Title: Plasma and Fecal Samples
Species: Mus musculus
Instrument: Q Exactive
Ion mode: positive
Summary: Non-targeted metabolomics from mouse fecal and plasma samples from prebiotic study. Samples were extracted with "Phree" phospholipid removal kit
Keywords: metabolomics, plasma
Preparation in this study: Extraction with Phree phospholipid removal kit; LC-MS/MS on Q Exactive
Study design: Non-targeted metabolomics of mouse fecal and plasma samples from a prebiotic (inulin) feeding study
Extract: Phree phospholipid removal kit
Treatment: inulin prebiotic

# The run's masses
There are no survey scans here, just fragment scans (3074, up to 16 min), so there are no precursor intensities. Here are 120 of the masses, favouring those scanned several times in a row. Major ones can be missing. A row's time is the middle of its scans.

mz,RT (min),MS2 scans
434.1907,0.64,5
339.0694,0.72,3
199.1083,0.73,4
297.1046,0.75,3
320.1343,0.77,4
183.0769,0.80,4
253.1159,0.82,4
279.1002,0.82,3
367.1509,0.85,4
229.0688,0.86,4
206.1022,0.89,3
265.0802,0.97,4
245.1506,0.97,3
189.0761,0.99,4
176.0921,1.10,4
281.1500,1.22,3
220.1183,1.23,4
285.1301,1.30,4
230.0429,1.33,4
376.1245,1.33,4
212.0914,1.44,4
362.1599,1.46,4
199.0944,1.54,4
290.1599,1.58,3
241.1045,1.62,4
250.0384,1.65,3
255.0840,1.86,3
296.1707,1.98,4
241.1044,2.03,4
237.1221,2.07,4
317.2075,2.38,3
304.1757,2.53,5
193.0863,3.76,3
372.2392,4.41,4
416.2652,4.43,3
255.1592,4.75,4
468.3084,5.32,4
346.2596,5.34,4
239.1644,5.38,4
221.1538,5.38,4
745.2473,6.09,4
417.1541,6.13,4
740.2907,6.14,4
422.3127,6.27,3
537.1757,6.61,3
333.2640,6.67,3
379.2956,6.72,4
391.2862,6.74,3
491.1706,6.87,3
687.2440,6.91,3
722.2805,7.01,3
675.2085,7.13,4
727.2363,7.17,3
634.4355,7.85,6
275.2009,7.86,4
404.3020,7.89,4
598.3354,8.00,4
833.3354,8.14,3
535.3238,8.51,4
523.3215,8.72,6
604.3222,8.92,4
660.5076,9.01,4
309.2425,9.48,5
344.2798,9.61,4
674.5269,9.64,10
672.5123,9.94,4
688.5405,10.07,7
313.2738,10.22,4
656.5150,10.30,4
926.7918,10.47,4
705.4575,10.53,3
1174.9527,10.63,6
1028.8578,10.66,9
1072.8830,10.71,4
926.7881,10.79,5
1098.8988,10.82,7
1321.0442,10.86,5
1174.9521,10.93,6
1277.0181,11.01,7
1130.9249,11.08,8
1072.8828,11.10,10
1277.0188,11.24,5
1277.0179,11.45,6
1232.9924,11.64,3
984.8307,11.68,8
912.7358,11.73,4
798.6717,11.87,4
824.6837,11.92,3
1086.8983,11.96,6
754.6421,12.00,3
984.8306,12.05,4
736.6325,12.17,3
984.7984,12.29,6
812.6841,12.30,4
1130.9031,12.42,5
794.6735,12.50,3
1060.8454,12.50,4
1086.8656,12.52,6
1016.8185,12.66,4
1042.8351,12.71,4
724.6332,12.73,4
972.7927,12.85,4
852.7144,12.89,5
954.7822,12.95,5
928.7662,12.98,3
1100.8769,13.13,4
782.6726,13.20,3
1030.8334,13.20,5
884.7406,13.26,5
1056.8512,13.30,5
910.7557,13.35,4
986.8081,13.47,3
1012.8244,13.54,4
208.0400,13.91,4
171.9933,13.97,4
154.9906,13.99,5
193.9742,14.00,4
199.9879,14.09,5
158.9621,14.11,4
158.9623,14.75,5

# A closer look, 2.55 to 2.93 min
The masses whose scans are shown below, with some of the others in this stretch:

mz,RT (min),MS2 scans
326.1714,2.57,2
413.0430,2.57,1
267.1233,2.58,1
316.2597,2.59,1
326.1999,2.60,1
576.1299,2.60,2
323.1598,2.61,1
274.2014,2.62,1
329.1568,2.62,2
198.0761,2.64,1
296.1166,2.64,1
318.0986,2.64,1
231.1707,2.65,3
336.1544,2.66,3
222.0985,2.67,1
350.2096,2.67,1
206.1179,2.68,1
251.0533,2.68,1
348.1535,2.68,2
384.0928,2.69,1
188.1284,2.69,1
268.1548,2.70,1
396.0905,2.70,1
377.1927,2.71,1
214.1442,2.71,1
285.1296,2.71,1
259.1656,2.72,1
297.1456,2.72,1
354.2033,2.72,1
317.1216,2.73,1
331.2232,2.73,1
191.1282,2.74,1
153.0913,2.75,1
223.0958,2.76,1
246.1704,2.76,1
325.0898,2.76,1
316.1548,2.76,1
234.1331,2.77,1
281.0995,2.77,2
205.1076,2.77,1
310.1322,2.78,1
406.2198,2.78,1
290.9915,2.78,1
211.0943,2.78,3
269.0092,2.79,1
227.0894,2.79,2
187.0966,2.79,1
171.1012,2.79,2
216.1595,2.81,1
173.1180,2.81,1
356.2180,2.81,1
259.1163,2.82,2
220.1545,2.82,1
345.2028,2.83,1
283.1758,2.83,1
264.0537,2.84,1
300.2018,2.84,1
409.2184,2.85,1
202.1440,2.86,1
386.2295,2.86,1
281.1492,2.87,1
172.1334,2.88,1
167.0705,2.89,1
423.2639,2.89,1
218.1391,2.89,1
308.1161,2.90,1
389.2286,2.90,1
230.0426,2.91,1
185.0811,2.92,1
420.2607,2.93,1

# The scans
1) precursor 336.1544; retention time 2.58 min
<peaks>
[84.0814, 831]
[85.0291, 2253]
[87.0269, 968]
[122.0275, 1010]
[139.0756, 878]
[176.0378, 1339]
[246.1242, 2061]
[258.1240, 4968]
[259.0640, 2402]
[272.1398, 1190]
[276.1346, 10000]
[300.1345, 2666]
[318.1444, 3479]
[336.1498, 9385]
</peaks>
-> Tentative formulas, best first: C16H22N3O5+, score 0.66. Top candidate: [M+H]+ of C16H21N3O5. Mass differences fit H2O to 318.1444, 2 H2O to 300.1345, C2H4O2 to 276.1346, CH2O2 + H2O to 272.1398. Low-mass fragments fit 85.0291 C4H5O2+, 84.0814 C5H10N+.

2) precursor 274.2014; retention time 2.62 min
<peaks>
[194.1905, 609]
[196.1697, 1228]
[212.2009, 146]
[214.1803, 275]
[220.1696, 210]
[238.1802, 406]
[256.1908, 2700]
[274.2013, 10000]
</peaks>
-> Ion C14H28NO4+, likely [M+H]+ of C14H27NO4; structure open.

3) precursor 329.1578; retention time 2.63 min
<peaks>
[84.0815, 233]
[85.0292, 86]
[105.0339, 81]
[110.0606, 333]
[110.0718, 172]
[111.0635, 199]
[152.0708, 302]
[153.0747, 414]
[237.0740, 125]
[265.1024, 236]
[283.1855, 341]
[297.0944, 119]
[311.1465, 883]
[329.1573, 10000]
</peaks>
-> Low-mass fragments fit 110.0606 C6H8NO+, 85.0292 C4H5O2+, 84.0815 C5H10N+. Possible markers: 84.0815 (lysine or pipecolate immonium).

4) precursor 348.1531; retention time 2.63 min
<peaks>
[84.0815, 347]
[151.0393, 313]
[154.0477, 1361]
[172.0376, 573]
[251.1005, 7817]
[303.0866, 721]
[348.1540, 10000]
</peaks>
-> Ion C15H23N3NaO5+, likely [M+Na]+ of C15H23N3O5; structure open.
Chance of each structure for C15H23N3O5 [M+Na]+: 0.20 O=C(O)C1CCCN1C(=O)C1CCCN1C(=O)C1CC(O)CN1; 0.09 CC(=O)NC(C)C(=O)N1CCCC1C(=O)N1CCCC1C(=O)O (in silico); 0.71 something else

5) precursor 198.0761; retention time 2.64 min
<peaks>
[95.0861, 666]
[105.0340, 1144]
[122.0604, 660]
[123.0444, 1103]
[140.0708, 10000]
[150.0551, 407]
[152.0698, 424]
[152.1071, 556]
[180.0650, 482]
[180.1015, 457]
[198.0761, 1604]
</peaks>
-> Ion C9H12NO4+, likely [M+H]+ of C9H11NO4; structure open.
Chance of each structure for C9H11NO4 [M+H]+: 0.16 2-hydroxy-N-(2-hydroxy-4-methoxyphenyl)acetamide, COc1ccc(NC(=O)CO)c(O)c1; 0.03 COc1ccc(O)c(NC(=O)CO)c1 (in silico); 0.81 something else

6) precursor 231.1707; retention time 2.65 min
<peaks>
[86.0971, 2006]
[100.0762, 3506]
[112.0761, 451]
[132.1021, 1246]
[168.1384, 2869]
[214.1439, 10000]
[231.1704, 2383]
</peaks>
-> Tentatively 2-(5-aminopentanoylamino)-4-methylpentanoic acid, CC(C)CC(NC(=O)CCCCN)C(=O)O or a related isomer (C11H22N2O3, [M+H]+). Likely class: Carboxylic acids and derivatives.

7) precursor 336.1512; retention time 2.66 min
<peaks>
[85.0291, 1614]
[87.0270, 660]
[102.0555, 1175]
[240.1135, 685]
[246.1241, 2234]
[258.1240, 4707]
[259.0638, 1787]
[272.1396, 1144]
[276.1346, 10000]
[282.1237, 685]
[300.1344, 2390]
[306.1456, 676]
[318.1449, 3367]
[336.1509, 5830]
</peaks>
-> Reads as metal adduct ion.

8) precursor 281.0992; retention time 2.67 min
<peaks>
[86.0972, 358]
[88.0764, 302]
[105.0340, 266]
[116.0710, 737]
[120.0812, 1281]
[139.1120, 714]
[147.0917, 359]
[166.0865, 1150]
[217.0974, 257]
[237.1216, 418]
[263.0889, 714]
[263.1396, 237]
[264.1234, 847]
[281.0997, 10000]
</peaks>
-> Mass differences fit H2O to 263.0889. Low-mass fragments fit 147.0917 C9H11N2+, 139.1120 C9H15O+, 116.0710 C5H10NO2+, 88.0764 C4H10NO+.

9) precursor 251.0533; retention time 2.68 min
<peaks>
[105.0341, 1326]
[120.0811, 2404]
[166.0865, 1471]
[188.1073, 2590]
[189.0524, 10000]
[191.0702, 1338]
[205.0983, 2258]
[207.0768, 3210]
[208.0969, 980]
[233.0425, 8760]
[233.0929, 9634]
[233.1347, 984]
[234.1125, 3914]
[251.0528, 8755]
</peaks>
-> Mass differences fit H2O to 233.0425.

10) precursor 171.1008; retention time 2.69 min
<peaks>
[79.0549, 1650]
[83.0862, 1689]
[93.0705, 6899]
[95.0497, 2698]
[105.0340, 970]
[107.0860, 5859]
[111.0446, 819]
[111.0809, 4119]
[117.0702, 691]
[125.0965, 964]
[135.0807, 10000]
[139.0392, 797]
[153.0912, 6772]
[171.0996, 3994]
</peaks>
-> Ion C9H15O3+, likely [M+H]+ of C9H14O3; structure open.
Chance of each structure for C9H14O3 [M+H]+: 0.29 5-(4-oxopentyl)oxolan-2-one, CC(=O)CCCC1CCC(=O)O1; 0.08 6-(3-oxobutyl)oxan-2-one, CC(=O)CCC1CCCC(=O)O1; 0.63 something else

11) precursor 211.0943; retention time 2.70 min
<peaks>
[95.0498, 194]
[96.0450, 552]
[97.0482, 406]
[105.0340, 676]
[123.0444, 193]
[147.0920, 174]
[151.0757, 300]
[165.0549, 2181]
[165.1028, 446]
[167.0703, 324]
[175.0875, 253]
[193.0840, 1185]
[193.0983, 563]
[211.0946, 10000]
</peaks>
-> Ion C9H16NaO4+, likely [M+Na]+ of C9H16O4; structure open.

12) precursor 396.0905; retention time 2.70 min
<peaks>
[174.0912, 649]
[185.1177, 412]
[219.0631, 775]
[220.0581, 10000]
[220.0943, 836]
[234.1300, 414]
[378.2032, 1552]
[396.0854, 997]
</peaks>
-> Ion C15H19NNaO10+, likely [M+Na]+ of C15H19NO10; structure open. This ion alone may not settle the call.

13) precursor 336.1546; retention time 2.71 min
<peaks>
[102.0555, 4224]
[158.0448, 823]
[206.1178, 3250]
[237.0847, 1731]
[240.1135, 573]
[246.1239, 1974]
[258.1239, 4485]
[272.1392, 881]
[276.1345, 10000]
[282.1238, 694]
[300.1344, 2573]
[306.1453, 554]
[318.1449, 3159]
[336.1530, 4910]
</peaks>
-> Ion C16H22N3O5+, likely [M+H]+ of C16H21N3O5; structure open.

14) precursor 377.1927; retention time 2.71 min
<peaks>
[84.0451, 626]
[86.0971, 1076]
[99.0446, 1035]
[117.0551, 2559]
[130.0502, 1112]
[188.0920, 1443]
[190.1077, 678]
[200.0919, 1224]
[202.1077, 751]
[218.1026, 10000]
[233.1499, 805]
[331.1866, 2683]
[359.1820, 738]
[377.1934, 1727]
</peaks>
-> Ion C16H29N2O8+, likely [M+H]+ of C16H28N2O8; structure open. Likely class: Carboxylic acids and derivatives.

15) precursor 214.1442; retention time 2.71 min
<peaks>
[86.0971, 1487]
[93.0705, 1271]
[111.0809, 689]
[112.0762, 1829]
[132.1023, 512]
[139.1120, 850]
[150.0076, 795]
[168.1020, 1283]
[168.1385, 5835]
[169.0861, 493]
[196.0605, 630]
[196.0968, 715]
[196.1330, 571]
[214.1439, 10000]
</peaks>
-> Elutes with scan 6, and together they fit one molecule, C11H22N2O3, as [M+H]+ there and [M+H-NH3]+ here. So this ion is probably C11H20NO3+.

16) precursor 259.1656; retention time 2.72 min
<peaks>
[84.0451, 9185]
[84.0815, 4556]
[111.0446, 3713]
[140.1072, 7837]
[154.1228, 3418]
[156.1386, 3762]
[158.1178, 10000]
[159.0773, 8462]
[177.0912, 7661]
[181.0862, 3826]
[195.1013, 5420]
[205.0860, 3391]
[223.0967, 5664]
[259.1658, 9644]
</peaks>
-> Composition C12H23N2O4+; not identified further.

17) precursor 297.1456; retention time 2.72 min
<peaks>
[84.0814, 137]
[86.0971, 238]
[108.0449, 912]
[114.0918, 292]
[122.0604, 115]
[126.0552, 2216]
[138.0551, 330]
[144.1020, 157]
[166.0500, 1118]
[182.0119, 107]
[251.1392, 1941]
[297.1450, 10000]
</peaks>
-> Ion C14H21N2O5+, likely [M+H]+ of C14H20N2O5; structure open. Likely class: Carboxylic acids and derivatives.

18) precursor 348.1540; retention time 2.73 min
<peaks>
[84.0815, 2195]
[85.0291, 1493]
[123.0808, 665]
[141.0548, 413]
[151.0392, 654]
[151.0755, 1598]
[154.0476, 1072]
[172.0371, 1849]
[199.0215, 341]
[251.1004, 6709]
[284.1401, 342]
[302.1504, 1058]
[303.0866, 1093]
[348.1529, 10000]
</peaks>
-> Tentative composition C15H23N3NaO5+. This ion alone may not settle the call.

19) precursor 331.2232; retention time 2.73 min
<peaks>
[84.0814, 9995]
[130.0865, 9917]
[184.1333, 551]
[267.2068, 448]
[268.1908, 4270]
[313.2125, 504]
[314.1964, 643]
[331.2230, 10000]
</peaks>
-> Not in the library, but it fragments like Lys-C8:0 (CCCCCCCC(=O)NC(CCCCN)C(=O)O) offset by +58.0055 = +C2H2O2. Formula C16H30N2O5, [M+H]+. The scaffold is a hypothesis.

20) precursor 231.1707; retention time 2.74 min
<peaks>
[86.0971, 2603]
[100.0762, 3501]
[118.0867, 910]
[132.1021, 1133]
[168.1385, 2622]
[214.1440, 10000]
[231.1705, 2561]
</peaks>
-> Tentatively 2-(5-aminopentanoylamino)-4-methylpentanoic acid, CC(C)CC(NC(=O)CCCCN)C(=O)O or a related isomer (C11H22N2O3, [M+H]+). Likely class: Carboxylic acids and derivatives.

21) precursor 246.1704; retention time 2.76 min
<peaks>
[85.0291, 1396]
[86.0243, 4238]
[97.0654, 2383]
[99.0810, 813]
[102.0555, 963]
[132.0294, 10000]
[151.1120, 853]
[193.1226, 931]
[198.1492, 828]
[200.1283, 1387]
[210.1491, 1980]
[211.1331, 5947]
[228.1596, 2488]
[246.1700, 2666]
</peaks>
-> Composition C12H24NO4+; not identified further.

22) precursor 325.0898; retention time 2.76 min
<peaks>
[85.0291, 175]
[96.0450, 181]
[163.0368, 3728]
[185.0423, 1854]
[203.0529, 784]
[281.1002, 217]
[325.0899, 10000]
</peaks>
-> Ion C13H18NaO8+, likely [M+Na]+ of C13H18O8; structure open.

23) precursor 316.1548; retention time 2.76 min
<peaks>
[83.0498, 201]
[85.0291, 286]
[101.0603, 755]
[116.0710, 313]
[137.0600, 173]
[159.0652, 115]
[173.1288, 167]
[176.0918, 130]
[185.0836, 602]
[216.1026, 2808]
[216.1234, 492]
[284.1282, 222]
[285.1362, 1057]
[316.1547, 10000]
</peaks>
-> Composition C18H22NO4+; not identified further.

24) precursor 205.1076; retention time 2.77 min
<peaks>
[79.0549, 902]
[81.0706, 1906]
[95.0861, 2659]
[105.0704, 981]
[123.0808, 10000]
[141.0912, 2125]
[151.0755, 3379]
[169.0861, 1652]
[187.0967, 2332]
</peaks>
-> Ion C9H17O5+, likely [M+H]+ of C9H16O5; structure open.
Chance of each structure for C9H16O5 [M+H]+: 0.15 4-hydroxynonanedioic acid, O=C(O)CCCCC(O)CCC(=O)O; 0.08 3-hydroxynonanedioic acid, O=C(O)CCCCCC(O)CC(=O)O (in silico); 0.07 2-hydroxynonanedioic acid, O=C(O)CCCCCCC(O)C(=O)O; 0.70 something else

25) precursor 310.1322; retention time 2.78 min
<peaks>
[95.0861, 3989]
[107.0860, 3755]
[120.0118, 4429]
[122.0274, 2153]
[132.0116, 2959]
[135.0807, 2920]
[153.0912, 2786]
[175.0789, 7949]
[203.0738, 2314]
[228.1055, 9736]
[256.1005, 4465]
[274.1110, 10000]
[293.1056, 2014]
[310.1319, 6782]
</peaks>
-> Ion C12H24NO6S+, likely [M+H]+ of C12H23NO6S; structure open.

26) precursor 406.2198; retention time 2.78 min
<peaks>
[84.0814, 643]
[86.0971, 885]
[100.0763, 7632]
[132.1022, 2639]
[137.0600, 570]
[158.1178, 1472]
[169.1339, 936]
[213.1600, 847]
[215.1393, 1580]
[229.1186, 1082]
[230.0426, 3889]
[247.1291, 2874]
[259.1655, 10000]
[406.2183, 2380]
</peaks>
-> Ion C17H32N3O8+, likely [M+H]+ of C17H31N3O8; structure open.

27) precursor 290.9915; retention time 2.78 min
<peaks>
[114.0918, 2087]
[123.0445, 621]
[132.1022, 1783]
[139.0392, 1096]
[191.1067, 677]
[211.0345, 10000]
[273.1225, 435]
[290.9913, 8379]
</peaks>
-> Mass differences fit SO3 to 211.0345. Low-mass fragments fit 139.0392 C7H7O3+, 123.0445 C7H7O2+.

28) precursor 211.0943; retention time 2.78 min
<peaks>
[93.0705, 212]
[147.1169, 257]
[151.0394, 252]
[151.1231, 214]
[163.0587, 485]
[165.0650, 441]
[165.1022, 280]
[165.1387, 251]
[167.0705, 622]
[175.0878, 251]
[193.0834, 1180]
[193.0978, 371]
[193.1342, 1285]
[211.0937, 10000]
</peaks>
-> Ion C9H16NaO4+, likely [M+Na]+ of C9H16O4; structure open.

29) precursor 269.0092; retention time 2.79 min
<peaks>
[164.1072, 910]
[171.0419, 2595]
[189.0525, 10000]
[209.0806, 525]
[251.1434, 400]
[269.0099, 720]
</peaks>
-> Ion C9H10NaO6S+, likely [M+Na]+ of C9H10O6S; structure open.

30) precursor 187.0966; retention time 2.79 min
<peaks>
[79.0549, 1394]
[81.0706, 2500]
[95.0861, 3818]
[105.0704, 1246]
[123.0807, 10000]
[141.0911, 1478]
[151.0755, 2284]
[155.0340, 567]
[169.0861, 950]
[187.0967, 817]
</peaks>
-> Comes out with scan 24, and together they fit one molecule, C9H16O5, as [M+H]+ there and [M+H-H2O]+ here. The ion is then C9H15O4+.

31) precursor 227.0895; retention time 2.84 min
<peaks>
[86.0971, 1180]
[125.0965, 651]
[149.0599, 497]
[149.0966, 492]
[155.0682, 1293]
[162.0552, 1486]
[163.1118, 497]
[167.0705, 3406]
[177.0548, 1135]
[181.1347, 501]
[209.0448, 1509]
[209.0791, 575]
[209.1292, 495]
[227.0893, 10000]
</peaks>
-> Appears at about the same time as scan 24, and the two masses fit one molecule, C9H16O5, as [M+H]+ there and [M+Na]+ here. Going by this scan only: Mass differences fit H2O to 209.0791. Low-mass fragments fit 125.0965 C8H13O+.

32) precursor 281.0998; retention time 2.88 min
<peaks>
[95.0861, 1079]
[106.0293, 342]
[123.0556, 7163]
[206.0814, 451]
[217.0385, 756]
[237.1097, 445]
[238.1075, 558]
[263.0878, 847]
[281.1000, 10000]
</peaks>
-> Tentative composition C12H18NaO6+. The call may need more than this one scan.

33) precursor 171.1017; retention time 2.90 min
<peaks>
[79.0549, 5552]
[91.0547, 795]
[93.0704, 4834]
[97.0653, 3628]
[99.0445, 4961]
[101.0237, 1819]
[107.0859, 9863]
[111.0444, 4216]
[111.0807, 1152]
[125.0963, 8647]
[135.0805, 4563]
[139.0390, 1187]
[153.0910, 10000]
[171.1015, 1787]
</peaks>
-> Ion C9H15O3+, likely [M+H]+ of C9H14O3; structure open.

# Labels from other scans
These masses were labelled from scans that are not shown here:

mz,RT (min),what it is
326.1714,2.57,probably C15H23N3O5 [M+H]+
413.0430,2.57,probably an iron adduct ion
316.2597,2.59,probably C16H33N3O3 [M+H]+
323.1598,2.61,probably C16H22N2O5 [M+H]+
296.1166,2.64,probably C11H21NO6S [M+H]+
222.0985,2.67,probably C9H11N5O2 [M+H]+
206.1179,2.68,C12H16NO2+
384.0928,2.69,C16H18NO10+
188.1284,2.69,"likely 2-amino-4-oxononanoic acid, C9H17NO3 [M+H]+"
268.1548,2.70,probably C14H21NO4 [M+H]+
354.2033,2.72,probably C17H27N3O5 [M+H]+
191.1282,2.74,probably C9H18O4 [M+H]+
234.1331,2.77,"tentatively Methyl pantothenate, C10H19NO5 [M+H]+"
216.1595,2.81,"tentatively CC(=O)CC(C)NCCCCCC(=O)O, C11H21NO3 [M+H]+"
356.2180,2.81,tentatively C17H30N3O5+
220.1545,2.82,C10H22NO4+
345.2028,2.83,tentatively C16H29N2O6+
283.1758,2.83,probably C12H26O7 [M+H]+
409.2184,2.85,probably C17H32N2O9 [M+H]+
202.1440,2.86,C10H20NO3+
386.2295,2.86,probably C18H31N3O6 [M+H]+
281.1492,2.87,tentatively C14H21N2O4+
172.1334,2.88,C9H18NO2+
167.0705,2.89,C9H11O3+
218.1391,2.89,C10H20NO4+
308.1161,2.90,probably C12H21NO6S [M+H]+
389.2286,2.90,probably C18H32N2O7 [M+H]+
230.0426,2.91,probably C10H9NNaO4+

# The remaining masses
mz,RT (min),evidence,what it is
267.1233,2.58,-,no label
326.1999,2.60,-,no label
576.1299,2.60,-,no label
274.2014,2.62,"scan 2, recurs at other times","probably C14H27NO4 [M+H]+ (perhaps background, or a peak's tail)"
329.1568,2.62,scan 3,no label
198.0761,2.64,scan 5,probably C9H11NO4 [M+H]+
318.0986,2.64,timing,probably [M+Na]+ of the molecule that gives 296.1166 (C11H21NO6S)
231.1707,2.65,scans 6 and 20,"tentatively 2-(5-aminopentanoylamino)-4-methylpentanoic acid or an isomer, C11H22N2O3 [M+H]+"
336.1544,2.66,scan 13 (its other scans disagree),probably C16H21N3O5 [M+H]+
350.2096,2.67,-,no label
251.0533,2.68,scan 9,no label
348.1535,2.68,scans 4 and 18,probably C15H23N3O5 [M+Na]+
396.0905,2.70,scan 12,probably C15H19NO10 [M+Na]+
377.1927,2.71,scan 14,probably C16H28N2O8 [M+H]+
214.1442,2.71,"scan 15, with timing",probably [M+H-NH3]+ of the molecule that gives 231.1707 (C11H22N2O3)
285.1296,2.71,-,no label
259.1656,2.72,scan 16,C12H23N2O4+
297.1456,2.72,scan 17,probably C14H20N2O5 [M+H]+
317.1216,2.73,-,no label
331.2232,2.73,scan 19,probably C16H30N2O5 [M+H]+
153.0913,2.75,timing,probably [M+H-H2O]+ of the molecule that gives 171.1012 (C9H14O3)
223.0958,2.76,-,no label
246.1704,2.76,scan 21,C12H24NO4+
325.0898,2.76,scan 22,probably C13H18O8 [M+Na]+
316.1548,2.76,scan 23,C18H22NO4+
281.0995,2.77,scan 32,tentatively C12H18NaO6+
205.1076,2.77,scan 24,probably C9H16O5 [M+H]+
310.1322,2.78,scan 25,probably C12H23NO6S [M+H]+
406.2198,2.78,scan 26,probably C17H31N3O8 [M+H]+
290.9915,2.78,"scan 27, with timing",probably [M+2Na-H]+ of the molecule that gives 269.0092 (C9H10O6S)
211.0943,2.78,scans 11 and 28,probably C9H16O4 [M+Na]+
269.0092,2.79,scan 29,probably C9H10O6S [M+Na]+
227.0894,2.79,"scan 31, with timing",probably [M+Na]+ of the molecule that gives 205.1076 (C9H16O5)
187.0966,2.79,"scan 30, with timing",probably [M+H-H2O]+ of the molecule that gives 205.1076 (C9H16O5)
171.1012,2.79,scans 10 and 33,probably C9H14O3 [M+H]+
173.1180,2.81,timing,probably [M+H-H2O]+ of the molecule that gives 191.1282 (C9H18O4)
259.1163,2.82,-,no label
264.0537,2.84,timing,probably [M+NH4]+ of the molecule that gives 269.0092 (C9H10O6S)
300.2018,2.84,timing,probably [M+NH4]+ of the molecule that gives 283.1758 (C12H26O7)
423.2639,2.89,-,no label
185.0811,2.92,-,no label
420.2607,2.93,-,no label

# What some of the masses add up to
- At 2.64 min, 2 masses probably come from one molecule, C11H21NO6S: 296.1166 [M+H]+ and 318.0986 [M+Na]+.
- At 2.65 min, 2 masses probably come from one molecule, tentatively 2-(5-aminopentanoylamino)-4-methylpentanoic acid or an isomer (C11H22N2O3): 231.1707 [M+H]+ and 214.1442 [M+H-NH3]+.
- At 2.74 min, 2 masses probably come from one molecule, C9H18O4: 191.1282 [M+H]+ and 173.1180 [M+H-H2O]+.
- At 2.77 min, 3 masses probably come from one molecule, C9H16O5: 205.1076 [M+H]+, 227.0894 [M+Na]+ and 187.0966 [M+H-H2O]+.
- At 2.79 min, 3 masses probably come from one molecule, C9H10O6S: 269.0092 [M+Na]+, 264.0537 [M+NH4]+ and 290.9915 [M+2Na-H]+.
- At 2.79 min, 2 masses probably come from one molecule, C9H14O3: 171.1012 [M+H]+ and 153.0913 [M+H-H2O]+.
- At 2.83 min, 2 masses probably come from one molecule, C12H26O7: 283.1758 [M+H]+ and 300.2018 [M+NH4]+.